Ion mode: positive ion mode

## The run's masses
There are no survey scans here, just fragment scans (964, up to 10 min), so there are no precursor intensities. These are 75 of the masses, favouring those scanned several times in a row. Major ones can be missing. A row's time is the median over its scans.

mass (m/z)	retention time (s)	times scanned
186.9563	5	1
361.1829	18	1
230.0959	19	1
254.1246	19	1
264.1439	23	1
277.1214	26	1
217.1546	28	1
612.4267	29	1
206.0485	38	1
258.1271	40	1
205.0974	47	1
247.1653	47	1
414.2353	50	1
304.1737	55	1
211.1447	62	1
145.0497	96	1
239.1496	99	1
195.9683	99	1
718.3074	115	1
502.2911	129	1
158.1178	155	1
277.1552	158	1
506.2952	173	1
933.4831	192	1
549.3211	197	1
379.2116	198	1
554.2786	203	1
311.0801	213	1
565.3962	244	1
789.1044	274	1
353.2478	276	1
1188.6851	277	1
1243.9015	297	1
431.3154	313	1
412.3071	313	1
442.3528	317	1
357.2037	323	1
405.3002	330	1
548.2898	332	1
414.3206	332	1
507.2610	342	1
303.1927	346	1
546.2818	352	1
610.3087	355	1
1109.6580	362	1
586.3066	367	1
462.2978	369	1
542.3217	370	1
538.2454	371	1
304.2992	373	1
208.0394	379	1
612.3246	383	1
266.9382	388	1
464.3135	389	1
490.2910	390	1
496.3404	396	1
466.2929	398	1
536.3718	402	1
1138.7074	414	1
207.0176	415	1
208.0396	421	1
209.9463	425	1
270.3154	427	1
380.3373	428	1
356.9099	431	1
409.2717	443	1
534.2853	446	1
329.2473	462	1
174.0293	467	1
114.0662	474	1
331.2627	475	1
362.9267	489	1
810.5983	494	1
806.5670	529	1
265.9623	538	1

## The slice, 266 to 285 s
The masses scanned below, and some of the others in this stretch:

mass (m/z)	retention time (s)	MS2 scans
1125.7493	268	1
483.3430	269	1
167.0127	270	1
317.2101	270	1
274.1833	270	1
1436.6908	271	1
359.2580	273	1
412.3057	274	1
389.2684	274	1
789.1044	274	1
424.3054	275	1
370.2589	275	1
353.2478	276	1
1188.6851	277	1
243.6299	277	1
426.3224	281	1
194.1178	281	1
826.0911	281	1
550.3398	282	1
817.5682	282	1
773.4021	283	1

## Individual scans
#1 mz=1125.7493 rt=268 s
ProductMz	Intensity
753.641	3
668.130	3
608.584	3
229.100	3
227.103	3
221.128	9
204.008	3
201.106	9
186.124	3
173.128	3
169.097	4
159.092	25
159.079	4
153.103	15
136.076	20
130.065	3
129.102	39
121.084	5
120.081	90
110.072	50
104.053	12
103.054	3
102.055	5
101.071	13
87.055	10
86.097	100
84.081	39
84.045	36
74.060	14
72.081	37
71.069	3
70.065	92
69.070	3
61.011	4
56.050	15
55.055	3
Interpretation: By mass alone: 159.092 C10H11N2+, 153.103 C8H13N2O+, 136.076 C8H10NO+, 129.102 C6H13N2O+, 120.081 C8H10N+, 110.072 C5H8N3+, 102.055 C4H8NO2+, 101.071 C4H9N2O+, 87.055 C3H7N2O+, 86.097 C5H12N+, 84.081 C5H10N+, 84.045 C4H6NO+, 74.060 C3H8NO+, 72.081 C4H10N+, 70.065 C4H8N+, 56.050 C3H6N+. Formula: undetermined. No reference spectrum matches.

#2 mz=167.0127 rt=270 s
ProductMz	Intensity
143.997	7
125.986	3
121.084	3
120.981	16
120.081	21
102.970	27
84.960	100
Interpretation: Likely calcium adduct ion: CaC5H7N2O2+.

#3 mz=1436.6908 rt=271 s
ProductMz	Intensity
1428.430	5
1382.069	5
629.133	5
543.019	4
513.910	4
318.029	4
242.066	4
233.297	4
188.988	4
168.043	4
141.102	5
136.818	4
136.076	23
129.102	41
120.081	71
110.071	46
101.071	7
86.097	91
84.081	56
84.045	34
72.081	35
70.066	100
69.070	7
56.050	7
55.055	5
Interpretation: By mass alone: 141.102 C7H13N2O+, 136.076 C8H10NO+, 129.102 C6H13N2O+, 120.081 C8H10N+, 110.071 C5H8N3+, 101.071 C4H9N2O+, 86.097 C5H12N+, 84.081 C5H10N+, 84.045 C4H6NO+, 72.081 C4H10N+, 70.066 C4H8N+, 69.070 C5H9+, 56.050 C3H6N+. Formula: undetermined. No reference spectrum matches.

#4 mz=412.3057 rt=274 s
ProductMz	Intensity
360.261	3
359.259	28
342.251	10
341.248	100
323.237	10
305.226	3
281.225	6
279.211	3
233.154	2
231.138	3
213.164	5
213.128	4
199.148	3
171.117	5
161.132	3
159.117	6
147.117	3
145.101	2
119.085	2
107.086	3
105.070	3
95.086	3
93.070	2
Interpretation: Tentatively Norcholic acid, CC(CC(=O)O)C1CCC2C3C(O)CC4CC(O)CCC4(C)C3CC(O)C12C (C23H38O5, [M+NH4]+).
Peak assignments:
359.259 C23H35O3+ (loss of 2 H2O + NH3)
341.248 C23H33O2+
323.237 C23H31O+
213.164 C16H21+
213.128 C15H17O+
171.117 C13H15+
159.117 C12H15+
Candidates for C23H38O5 [M+NH4]+, with the chance of each:
53% Norcholic acid, CC(CC(=O)O)C1CCC2C3C(O)CC4CC(O)CCC4(C)C3CC(O)C12C
8% CC(CCC(=O)O)C1CCC2C1C(O)CC1C2C(O)CC2CC(O)CCC21C
5% CC(CCC(=O)O)C1CCC2C3C(O)CC4CC(O)CCC4C3CC(O)C12C
4% Noravicholic acid, CC(CC(=O)O)C1C(O)CC2C3C(O)CC4CC(O)CCC4(C)C3CCC21C
4% CC(CCC(=O)O)C1C(O)CC2C1CCC1C2C(O)CC2CC(O)CCC21C
26% something else

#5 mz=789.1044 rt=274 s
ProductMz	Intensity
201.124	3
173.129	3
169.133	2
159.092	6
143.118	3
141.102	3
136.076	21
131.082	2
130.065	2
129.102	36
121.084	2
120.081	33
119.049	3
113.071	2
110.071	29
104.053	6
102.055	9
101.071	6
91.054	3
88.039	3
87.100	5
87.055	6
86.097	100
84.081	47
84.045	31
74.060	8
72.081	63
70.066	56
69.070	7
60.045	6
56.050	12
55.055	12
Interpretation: By mass alone: 159.092 C10H11N2+, 136.076 C8H10NO+, 129.102 C6H13N2O+, 120.081 C8H10N+, 110.071 C5H8N3+, 102.055 C4H8NO2+, 101.071 C4H9N2O+, 87.055 C3H7N2O+, 86.097 C5H12N+, 84.081 C5H10N+, 84.045 C4H6NO+, 74.060 C3H8NO+, 72.081 C4H10N+, 70.066 C4H8N+, 69.070 C5H9+, 60.045 C2H6NO+, 56.050 C3H6N+, 55.055 C4H7+. Formula: undetermined. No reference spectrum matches.

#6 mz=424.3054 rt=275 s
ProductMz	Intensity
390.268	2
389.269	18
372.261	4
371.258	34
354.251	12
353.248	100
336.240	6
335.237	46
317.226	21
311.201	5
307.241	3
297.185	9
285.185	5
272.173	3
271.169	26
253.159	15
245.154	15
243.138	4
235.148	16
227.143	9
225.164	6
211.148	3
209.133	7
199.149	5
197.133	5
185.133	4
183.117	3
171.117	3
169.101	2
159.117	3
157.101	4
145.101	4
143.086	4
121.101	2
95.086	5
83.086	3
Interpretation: Tentatively 7-Ketodeoxycholic acid, CC(CCC(=O)O)C1CCC2C3C(=O)CC4CC(O)CCC4(C)C3CC(O)C12C (C24H38O5, [M+NH4]+).
Peak assignments:
389.269 C24H37O4+ (loss of H2O + NH3)
371.258 C24H35O3+ (loss of 2 H2O + NH3)
353.248 C24H33O2+
335.237 C24H31O+
311.201 C21H27O2+
227.143 C16H19O+
225.164 C17H21+
209.133 C16H17+
199.149 C15H19+
197.133 C15H17+
145.101 C11H13+
143.086 C11H11+
95.086 C7H11+
Candidates for C24H38O5 [M+NH4]+, with the chance of each:
67% 7-Ketodeoxycholic acid, CC(CCC(=O)O)C1CCC2C3C(=O)CC4CC(O)CCC4(C)C3CC(O)C12C
33% something else

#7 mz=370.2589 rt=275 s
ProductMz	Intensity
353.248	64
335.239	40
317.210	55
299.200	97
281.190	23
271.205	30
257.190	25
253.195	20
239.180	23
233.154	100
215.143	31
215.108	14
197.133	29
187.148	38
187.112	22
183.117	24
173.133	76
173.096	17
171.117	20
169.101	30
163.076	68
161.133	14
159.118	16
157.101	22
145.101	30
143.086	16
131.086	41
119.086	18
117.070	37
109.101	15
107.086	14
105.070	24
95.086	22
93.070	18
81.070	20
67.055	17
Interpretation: Ion formula C20H36NO5+; adduct and structure open.
Peak assignments:
299.200 C20H27O2+
281.190 C20H25O+
271.205 C19H27O+
257.190 C18H25O+
253.195 C19H25+
239.180 C18H23+
197.133 C15H17+
187.148 C14H19+
187.112 C13H15O+
183.117 C14H15+
173.133 C13H17+
173.096 C12H13O+
171.117 C13H15+
169.101 C13H13+
163.076 C10H11O2+
161.133 C12H17+
159.118 C12H15+
157.101 C12H13+
145.101 C11H13+
143.086 C11H11+
131.086 C10H11+
119.086 C9H11+
117.070 C9H9+
109.101 C8H13+
107.086 C8H11+
105.070 C8H9+
95.086 C7H11+
93.070 C7H9+
81.070 C6H9+
67.055 C5H7+

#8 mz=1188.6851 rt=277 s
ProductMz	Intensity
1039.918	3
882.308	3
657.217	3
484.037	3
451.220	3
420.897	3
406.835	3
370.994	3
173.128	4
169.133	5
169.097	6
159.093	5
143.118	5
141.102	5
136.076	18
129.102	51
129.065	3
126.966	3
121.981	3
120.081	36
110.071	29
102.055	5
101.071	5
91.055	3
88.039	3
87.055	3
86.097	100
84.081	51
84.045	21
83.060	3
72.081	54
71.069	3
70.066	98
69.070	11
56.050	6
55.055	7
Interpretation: By mass alone: 169.097 C8H13N2O2+, 143.118 C7H15N2O+, 136.076 C8H10NO+, 129.102 C6H13N2O+, 120.081 C8H10N+, 110.071 C5H8N3+, 102.055 C4H8NO2+, 86.097 C5H12N+, 84.081 C5H10N+, 84.045 C4H6NO+, 72.081 C4H10N+, 70.066 C4H8N+, 69.070 C5H9+, 56.050 C3H6N+, 55.055 C4H7+. Formula: undetermined. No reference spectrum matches.

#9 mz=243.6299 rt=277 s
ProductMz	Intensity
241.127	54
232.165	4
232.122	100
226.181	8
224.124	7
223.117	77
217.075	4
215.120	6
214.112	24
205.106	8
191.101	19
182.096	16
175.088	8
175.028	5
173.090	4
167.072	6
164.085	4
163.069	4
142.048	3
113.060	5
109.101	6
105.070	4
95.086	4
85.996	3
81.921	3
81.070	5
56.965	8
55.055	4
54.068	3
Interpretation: Formula: undetermined. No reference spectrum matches.

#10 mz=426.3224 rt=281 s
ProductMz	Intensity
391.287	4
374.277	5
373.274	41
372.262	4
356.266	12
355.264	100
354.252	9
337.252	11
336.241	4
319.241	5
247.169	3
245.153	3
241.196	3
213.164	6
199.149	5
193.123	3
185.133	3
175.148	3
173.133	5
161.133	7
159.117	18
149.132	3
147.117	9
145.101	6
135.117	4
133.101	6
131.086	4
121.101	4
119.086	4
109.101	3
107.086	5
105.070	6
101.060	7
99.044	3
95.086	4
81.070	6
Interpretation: [M+NH4]+ of C24H40O5, probably Muricholic acid, CC(CCC(=O)O)C1CCC2C3C(O)C(O)C4CC(O)CCC4(C)C3CCC12C. Class: Steroids and steroid derivatives.
Peak assignments:
373.274 C24H37O3+ (loss of 2 H2O + NH3)
355.264 C24H35O2+
337.252 C24H33O+
213.164 C16H21+
199.149 C15H19+
173.133 C13H17+
161.133 C12H17+
159.117 C12H15+
147.117 C11H15+
145.101 C11H13+
135.117 C10H15+
133.101 C10H13+
121.101 C9H13+
119.086 C9H11+
107.086 C8H11+
105.070 C8H9+
101.060 C5H9O2+ (piece *C(C)CCC(=O)O)
95.086 C7H11+
81.070 C6H9+
Candidates for C24H40O5 [M+NH4]+, with the chance of each:
72% Muricholic acid, CC(CCC(=O)O)C1CCC2C3C(O)C(O)C4CC(O)CCC4(C)C3CCC12C
5% CC(CCC(=O)O)C1CCC2C3C(O)CC4CC(O)CCC4(C)C3C(O)CC12C
23% something else

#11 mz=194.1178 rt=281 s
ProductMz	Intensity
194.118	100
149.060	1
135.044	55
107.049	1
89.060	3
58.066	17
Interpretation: Tentatively (4-carboxyphenyl)methyl-trimethylazanium, C[N+](C)(C)Cc1ccc(C(=O)O)cc1 (C11H16NO2, [M]+).
Peak assignments:
194.118 precursor
135.044 C8H7O2+ (loss of C3H9N)
58.066 C3H8N+ (loss of C8H8O2)
Candidates for C11H16NO2 [M]+, with the chance of each:
58% (4-carboxyphenyl)methyl-trimethylazanium, C[N+](C)(C)Cc1ccc(C(=O)O)cc1
6% (3-carboxyphenyl)methyl-trimethylazanium, C[N+](C)(C)Cc1cccc(C(=O)O)c1
36% something else

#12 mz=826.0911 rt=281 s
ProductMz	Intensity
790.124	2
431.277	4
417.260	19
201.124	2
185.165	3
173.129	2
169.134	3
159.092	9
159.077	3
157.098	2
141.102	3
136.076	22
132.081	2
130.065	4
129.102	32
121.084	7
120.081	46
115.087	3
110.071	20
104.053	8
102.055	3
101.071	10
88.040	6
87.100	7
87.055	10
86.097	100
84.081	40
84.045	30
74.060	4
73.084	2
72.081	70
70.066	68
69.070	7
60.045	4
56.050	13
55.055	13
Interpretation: By mass alone: 159.092 C10H11N2+, 136.076 C8H10NO+, 129.102 C6H13N2O+, 120.081 C8H10N+, 110.071 C5H8N3+, 101.071 C4H9N2O+, 88.040 C3H6NO2+, 87.055 C3H7N2O+, 86.097 C5H12N+, 84.081 C5H10N+, 84.045 C4H6NO+, 72.081 C4H10N+, 70.066 C4H8N+, 69.070 C5H9+, 56.050 C3H6N+, 55.055 C4H7+. Formula: undetermined. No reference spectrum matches.

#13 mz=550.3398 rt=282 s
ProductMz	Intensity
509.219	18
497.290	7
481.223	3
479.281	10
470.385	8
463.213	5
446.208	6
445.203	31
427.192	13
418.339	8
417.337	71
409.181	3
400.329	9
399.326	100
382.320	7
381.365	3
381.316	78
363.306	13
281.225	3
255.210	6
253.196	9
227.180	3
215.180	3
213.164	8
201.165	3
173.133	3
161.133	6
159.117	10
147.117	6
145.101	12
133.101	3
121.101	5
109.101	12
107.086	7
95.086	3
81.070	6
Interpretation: Ion formula C27H52NO8S+; adduct and structure open. This scan alone may not settle the call.

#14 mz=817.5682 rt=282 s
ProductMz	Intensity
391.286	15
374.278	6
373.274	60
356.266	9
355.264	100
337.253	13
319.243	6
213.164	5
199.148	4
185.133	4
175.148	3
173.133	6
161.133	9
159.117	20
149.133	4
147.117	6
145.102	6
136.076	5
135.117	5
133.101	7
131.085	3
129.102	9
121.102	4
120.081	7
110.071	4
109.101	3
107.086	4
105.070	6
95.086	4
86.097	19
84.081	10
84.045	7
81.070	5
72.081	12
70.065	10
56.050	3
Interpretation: By mass alone: 173.133 C13H17+, 161.133 C12H17+, 159.117 C12H15+, 147.117 C11H15+, 145.102 C11H13+, 133.101 C10H13+, 129.102 C6H13N2O+, 120.081 C8H10N+, 105.070 C8H9+, 86.097 C5H12N+, 84.081 C5H10N+, 84.045 C4H6NO+, 72.081 C4H10N+, 70.065 C4H8N+. Formula: undetermined. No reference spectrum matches.

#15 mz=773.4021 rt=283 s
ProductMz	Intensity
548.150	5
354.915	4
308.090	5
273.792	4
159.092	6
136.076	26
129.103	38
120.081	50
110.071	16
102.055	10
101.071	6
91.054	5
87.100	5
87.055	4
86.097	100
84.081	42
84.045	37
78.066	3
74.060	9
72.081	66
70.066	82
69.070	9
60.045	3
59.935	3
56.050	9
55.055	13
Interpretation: By mass alone: 159.092 C10H11N2+, 136.076 C8H10NO+, 129.103 C6H13N2O+, 120.081 C8H10N+, 110.071 C5H8N3+, 102.055 C4H8NO2+, 101.071 C4H9N2O+, 91.054 C7H7+, 86.097 C5H12N+, 84.081 C5H10N+, 84.045 C4H6NO+, 74.060 C3H8NO+, 72.081 C4H10N+, 70.066 C4H8N+, 69.070 C5H9+, 56.050 C3H6N+, 55.055 C4H7+. Formula: undetermined. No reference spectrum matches.

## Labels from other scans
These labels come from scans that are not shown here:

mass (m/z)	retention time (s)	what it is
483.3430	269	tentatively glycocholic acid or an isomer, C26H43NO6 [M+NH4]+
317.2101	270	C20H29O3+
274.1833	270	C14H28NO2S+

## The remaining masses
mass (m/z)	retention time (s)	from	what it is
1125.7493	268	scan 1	not assigned
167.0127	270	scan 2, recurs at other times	probably a calcium adduct ion (perhaps background, or a peak's tail)
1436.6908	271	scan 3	not assigned
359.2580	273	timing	probably [M+H-2H2O]+ of the molecule that gives 412.3057 (tentatively Norcholic acid)
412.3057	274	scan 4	tentatively Norcholic acid, C23H38O5 [M+NH4]+
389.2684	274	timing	probably [M+H-H2O]+ of the molecule that gives 424.3054 (tentatively 7-Ketodeoxycholic acid)
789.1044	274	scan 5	not assigned
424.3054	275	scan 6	tentatively 7-Ketodeoxycholic acid, C24H38O5 [M+NH4]+
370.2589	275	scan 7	C20H36NO5+
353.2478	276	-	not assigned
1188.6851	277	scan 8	not assigned
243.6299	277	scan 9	not assigned
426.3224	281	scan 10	likely Muricholic acid, C24H40O5 [M+NH4]+
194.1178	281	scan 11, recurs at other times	tentatively (4-carboxyphenyl)methyl-trimethylazanium, C11H16NO2 [M]+, usually a lab contaminant (perhaps background, or a peak's tail)
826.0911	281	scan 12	not assigned
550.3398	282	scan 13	probably C27H52NO8S+
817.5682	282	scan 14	not assigned
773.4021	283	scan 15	not assigned

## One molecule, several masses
- At 274 s, 2 masses probably come from one molecule, tentatively Norcholic acid (C23H38O5): 412.3057 [M+NH4]+ and 359.2580 [M+H-2H2O]+.
- At 275 s, 2 masses probably come from one molecule, tentatively 7-Ketodeoxycholic acid (C24H38O5): 424.3054 [M+NH4]+ and 389.2684 [M+H-H2O]+.